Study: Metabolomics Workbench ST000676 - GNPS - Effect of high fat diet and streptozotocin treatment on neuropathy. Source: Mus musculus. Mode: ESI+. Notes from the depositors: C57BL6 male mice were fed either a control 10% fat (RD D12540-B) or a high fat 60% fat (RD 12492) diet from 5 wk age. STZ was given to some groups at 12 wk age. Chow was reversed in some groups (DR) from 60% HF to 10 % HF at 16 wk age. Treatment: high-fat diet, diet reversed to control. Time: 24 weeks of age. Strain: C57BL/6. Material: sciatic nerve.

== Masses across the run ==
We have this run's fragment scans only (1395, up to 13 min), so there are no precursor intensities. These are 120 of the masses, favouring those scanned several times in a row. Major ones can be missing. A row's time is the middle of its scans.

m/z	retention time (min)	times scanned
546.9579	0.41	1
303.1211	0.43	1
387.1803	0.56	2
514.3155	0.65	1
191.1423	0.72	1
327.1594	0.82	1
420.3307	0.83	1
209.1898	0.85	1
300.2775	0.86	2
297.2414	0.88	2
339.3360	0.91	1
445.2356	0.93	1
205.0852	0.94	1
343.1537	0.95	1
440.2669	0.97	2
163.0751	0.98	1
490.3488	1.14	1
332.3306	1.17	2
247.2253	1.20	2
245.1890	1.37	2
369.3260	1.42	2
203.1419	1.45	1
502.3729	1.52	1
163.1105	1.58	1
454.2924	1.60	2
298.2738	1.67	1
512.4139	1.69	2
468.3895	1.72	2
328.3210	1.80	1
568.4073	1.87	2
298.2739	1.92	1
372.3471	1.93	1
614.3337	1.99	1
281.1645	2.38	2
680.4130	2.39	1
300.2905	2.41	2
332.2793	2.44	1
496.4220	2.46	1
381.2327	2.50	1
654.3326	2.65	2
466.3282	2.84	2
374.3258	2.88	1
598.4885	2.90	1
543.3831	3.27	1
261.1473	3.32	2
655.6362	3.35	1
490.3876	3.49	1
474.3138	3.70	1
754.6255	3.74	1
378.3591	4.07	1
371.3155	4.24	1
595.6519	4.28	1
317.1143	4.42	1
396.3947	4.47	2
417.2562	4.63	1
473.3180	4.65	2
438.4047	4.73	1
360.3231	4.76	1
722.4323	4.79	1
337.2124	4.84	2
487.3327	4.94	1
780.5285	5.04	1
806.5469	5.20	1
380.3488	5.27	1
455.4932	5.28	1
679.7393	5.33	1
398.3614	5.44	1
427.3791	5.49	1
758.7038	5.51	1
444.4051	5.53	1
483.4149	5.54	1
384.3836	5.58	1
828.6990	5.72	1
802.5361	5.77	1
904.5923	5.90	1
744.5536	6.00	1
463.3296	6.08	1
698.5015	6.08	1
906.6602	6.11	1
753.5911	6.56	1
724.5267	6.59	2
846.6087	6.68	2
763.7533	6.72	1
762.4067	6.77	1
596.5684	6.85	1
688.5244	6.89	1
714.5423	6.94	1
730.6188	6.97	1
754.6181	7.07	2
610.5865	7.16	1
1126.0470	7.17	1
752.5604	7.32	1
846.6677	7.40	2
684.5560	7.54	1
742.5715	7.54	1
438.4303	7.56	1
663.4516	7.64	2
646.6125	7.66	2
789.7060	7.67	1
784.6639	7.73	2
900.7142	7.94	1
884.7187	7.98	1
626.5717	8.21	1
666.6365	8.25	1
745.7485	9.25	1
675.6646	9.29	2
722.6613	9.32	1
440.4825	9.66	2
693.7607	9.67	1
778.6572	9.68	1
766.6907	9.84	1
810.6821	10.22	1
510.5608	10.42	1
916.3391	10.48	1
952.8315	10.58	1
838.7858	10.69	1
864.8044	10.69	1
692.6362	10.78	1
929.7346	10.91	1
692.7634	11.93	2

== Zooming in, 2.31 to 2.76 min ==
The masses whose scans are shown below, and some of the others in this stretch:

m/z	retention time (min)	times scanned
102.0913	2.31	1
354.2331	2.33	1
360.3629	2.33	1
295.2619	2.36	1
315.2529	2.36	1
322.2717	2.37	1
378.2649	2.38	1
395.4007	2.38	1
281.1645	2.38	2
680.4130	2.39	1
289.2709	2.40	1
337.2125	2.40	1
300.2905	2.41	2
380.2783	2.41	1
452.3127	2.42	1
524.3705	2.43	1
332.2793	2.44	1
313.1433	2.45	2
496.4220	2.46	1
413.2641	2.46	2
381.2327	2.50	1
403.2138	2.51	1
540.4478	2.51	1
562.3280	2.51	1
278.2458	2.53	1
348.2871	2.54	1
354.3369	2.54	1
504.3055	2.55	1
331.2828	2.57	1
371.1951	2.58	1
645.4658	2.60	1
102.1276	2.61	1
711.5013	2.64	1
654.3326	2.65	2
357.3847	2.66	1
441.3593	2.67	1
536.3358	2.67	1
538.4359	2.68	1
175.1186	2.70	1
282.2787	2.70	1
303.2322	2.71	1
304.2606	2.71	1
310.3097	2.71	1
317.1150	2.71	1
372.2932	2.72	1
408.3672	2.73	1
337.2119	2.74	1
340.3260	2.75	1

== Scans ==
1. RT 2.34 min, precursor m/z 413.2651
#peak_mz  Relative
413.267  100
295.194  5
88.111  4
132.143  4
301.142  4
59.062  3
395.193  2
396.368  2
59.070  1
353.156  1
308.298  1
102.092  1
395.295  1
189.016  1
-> Tentative composition C24H38NaO4+. A better scan would help confirm this.

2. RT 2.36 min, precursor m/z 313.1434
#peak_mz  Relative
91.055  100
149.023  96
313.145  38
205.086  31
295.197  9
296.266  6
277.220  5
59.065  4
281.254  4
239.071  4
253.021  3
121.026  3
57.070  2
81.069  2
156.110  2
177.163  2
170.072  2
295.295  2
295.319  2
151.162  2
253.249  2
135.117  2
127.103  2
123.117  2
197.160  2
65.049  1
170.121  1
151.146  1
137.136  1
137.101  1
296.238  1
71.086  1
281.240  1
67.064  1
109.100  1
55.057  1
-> Likely Benzyl butyl phthalate, CCCCOC(=O)c1ccccc1C(=O)OCc1ccccc1 or a close isomer (C19H20O4, [M+H]+).
Peaks:
  m/z 313.145 C19H21O4+ precursor
  m/z 205.086 C12H13O3+ loss of C7H8O
  m/z 149.023 C8H5O3+ loss of C11H16O
  m/z 91.055 C7H7+

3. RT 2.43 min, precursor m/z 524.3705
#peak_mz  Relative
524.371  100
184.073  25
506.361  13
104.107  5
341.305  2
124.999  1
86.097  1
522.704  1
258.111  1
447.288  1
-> Level 3: LPC 18:0 | C26H54NO7P | [M+H]+.
Peaks:
  m/z 524.371 C26H55NO7P+ precursor
  m/z 506.361 C26H53NO6P+ loss of H2O
  m/z 341.305 C21H41O3+ loss of C5H14NO4P
  m/z 184.073 C5H15NO4P+
  m/z 124.999 C2H6O4P+
  m/z 104.107 C5H14NO+

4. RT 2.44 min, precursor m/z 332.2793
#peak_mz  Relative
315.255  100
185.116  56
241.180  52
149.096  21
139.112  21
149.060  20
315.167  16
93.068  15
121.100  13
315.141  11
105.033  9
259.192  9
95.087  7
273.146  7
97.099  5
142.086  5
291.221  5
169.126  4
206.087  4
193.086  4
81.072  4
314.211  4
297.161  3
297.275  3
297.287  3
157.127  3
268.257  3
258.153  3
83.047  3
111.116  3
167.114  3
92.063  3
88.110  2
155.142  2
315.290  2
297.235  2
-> Tentative composition C18H38NO4+. Another ion of the same compound would help confirm this.

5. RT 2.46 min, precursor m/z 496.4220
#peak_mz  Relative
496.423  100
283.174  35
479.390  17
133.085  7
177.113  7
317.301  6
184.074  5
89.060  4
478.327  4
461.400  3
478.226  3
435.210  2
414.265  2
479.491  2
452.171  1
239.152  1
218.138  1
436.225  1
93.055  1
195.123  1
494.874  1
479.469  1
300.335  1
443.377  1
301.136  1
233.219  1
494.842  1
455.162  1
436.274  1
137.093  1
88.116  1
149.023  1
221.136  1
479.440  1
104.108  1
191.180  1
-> Ion C26H58NO7+, likely [M+NH4]+ of C26H54O7; structure open. Class: Organooxygen compounds.
Peaks:
  m/z 496.423 C26H58NO7+ precursor
  m/z 283.174 C12H27O7+
  m/z 218.138 C10H20NO4+

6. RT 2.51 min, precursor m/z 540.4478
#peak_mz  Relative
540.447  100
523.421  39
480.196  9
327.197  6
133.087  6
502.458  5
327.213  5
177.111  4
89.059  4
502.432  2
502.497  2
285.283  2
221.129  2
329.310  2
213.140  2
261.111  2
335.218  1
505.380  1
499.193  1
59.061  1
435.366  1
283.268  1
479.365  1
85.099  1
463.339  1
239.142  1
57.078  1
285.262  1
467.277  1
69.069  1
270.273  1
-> Ion C28H62NO8+, likely [M+NH4]+ of C28H58O8; structure open. A better scan would help confirm this.
Candidates for C28H58O8 [M+NH4]+, with the chance of each:
  0.19 CCCCCCCCCCCCCCOCCOCCOCCOCCOCCOCCOCCO
  0.04 CCCCCCCCCCCCC(C)OCCOCCOCCOCCOCCOCCOCCO (in silico)
  0.77 none of these
Peaks:
  m/z 540.447 C28H62NO8+ precursor
  m/z 523.421 C28H59O8+ loss of NH3

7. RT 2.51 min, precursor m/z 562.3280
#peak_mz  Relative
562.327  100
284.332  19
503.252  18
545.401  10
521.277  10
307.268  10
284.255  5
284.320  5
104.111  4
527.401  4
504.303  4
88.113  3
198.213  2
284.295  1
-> Elutes with scan 3, and together they fit one molecule, C26H54NO7P, as [M+H]+ there and [M+K]+ here. From this scan alone: Losses from the precursor: C3H9N to 503.252. Fragments with one fitting formula: 88.113 C5H14N+. No formula scored well. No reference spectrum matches.

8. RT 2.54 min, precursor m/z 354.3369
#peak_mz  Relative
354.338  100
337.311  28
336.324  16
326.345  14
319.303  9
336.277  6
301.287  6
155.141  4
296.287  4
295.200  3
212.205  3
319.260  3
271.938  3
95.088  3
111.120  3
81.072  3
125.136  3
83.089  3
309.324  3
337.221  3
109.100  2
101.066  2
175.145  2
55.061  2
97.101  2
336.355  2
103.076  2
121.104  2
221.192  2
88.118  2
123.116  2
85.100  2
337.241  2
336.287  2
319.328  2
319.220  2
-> Composition C22H44NO2+; not identified further.

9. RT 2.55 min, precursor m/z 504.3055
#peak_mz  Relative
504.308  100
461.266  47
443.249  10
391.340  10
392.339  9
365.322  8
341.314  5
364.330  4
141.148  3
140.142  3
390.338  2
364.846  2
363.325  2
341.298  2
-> Composition C23H48NNaO7P+; not identified further. A better scan would help confirm this.

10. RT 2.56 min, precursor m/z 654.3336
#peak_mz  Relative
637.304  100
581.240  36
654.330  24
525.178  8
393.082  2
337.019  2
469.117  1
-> Tentatively CC(C)(C)c1ccc(OP2(=O)OCC3(CO2)COP(=O)(Oc2ccc(C(C)(C)C)cc2C(C)(C)C)OC3)c(C(C)(C)C)c1 (C33H50O8P2, [M+NH4]+).
Candidates for C33H50O8P2 [M+NH4]+, with the chance of each:
  0.63 CC(C)(C)c1ccc(OP2(=O)OCC3(CO2)COP(=O)(Oc2ccc(C(C)(C)C)cc2C(C)(C)C)OC3)c(C(C)(C)C)c1
  0.37 none of these
Peaks:
  m/z 654.330 C33H54NO8P2+ precursor
  m/z 637.304 C33H51O8P2+ loss of NH3
  m/z 581.240 C29H43O8P2+ loss of C4H11N
  m/z 525.178 C25H35O8P2+ loss of C8H19N

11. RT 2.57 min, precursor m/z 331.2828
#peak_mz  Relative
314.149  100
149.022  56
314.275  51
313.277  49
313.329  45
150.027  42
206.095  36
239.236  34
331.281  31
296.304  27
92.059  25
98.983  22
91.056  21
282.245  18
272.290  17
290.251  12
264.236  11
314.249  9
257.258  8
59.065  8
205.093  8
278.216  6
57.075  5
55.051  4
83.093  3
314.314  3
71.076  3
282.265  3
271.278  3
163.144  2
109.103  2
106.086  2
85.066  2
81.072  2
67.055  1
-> Tentative composition C19H39O4+. A better scan would help confirm this.

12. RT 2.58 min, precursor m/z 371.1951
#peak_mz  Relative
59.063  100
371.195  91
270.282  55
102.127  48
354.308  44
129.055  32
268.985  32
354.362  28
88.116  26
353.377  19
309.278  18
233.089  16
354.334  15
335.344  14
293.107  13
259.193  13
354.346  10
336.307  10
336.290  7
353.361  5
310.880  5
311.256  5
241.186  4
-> Fragments with one fitting formula: 129.055 C6H9O3+, 102.127 C6H16N+. No formula scored well. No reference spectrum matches.

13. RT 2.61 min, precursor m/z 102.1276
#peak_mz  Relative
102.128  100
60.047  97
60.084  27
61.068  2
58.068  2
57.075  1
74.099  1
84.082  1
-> Tentative composition C6H16N+.

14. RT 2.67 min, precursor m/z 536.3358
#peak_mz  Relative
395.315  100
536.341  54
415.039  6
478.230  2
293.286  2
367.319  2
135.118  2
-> Losses from the precursor: C2H8NO4P to 395.315. Formula candidates: C33H46NO5+ 0.23; C26H51NO8P+ 0.12. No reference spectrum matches.

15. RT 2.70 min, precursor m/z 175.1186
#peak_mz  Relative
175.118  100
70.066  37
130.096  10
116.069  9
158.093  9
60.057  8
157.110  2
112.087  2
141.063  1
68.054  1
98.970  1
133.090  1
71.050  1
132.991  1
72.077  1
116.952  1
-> Composition C6H15N4O2+; not identified further. A better scan would help confirm this.

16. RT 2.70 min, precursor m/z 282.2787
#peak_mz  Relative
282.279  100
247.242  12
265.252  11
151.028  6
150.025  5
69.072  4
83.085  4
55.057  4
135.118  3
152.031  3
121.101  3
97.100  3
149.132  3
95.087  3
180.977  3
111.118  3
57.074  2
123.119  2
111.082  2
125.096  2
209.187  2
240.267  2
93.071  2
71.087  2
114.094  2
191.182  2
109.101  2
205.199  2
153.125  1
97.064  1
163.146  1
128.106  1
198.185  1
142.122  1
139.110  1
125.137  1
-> Tentative composition C18H36NO+.

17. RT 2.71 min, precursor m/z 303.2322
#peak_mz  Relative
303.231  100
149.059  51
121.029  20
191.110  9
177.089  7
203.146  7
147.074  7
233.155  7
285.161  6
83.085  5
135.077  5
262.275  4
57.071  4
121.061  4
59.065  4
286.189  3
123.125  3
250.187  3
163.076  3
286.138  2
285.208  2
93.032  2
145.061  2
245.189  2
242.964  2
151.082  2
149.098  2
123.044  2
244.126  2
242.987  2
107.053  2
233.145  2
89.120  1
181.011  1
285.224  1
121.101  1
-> Composition C20H31O2+; not identified further.
Peaks:
  m/z 303.231 C20H31O2+ precursor
  m/z 245.189 C17H25O+ loss of C3H6O
  m/z 233.155 C15H21O2+ loss of C5H10
  m/z 149.059 C9H9O2+ loss of C11H22
  m/z 121.029 C7H5O2+ loss of C13H26
  m/z 83.085 C6H11+
  m/z 57.071 C4H9+

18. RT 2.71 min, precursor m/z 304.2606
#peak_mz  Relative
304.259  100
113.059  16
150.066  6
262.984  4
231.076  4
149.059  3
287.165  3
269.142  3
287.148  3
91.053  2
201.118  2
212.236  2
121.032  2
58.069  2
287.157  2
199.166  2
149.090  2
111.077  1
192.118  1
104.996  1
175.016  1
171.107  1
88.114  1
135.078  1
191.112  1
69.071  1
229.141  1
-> Composition C18H35NNaO+; not identified further. Another ion of the same compound would help confirm this.

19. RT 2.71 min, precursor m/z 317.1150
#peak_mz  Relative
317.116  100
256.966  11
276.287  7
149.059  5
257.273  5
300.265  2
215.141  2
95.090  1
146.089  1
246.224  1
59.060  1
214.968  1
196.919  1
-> Composition C21H17O3+; not identified further. Possibly formed in the source.

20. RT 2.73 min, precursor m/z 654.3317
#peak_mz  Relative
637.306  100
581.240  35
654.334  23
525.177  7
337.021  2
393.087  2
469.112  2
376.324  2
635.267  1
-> Tentatively CC(C)(C)c1ccc(OP2(=O)OCC3(CO2)COP(=O)(Oc2ccc(C(C)(C)C)cc2C(C)(C)C)OC3)c(C(C)(C)C)c1 (C33H50O8P2, [M+NH4]+).
Candidates for C33H50O8P2 [M+NH4]+, with the chance of each:
  0.63 CC(C)(C)c1ccc(OP2(=O)OCC3(CO2)COP(=O)(Oc2ccc(C(C)(C)C)cc2C(C)(C)C)OC3)c(C(C)(C)C)c1
  0.37 none of these
Peaks:
  m/z 654.334 C33H54NO8P2+ precursor
  m/z 637.306 C33H51O8P2+ loss of NH3
  m/z 581.240 C29H43O8P2+ loss of C4H11N
  m/z 525.177 C25H35O8P2+ loss of C8H19N

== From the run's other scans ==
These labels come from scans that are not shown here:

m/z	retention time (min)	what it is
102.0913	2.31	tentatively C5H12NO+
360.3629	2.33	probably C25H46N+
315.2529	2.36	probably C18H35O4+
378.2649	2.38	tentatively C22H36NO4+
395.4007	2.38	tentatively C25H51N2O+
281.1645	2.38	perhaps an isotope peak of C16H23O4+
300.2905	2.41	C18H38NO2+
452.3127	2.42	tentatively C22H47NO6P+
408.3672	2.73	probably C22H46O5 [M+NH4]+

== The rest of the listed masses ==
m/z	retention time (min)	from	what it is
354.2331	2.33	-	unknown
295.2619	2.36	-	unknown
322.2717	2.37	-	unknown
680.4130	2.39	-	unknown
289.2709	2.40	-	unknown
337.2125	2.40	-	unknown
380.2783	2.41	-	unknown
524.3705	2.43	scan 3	LPC 18:0, C26H54NO7P [M+H]+
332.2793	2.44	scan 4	tentatively C18H38NO4+
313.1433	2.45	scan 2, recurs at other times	likely Benzyl butyl phthalate or an isomer, C19H20O4 [M+H]+, usually a lab contaminant (perhaps background, or a peak's tail)
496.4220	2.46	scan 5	probably C26H54O7 [M+NH4]+
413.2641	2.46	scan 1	tentatively C24H38NaO4+
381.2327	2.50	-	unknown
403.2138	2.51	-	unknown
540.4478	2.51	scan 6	probably C28H58O8 [M+NH4]+
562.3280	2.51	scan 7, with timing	probably [M+K]+ of the molecule that gives 524.3705 (LPC 18:0)
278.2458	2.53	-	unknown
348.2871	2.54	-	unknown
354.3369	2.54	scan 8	probably C22H44NO2+
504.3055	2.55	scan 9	probably C23H48NNaO7P+
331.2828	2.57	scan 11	tentatively C19H39O4+
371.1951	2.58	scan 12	unknown
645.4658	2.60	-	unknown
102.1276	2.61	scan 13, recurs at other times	tentatively C6H16N+ (perhaps background, or a peak's tail)
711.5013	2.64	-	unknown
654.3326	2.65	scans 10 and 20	tentatively CC(C)(C)c1ccc(OP2(=O)OCC3(CO2)COP(=O)(Oc2ccc(C(C)(C)C)cc2C(C)(C)C)OC3)c(C(C)(C)C)c1, C33H50O8P2 [M+NH4]+, usually a lab contaminant
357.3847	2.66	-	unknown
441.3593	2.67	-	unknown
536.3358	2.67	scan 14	unknown
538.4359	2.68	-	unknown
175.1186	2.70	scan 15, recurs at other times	probably C6H15N4O2+ (perhaps background, or a peak's tail)
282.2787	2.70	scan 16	tentatively C18H36NO+
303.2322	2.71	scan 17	C20H31O2+
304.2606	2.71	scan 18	probably C18H35NNaO+
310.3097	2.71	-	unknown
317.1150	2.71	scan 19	probably C21H17O3+
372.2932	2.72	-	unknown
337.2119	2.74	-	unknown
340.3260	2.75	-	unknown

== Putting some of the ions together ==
- At 2.43 min, 2 masses probably come from one molecule, LPC 18:0 (C26H54NO7P): 524.3705 [M+H]+ and 562.3280 [M+K]+.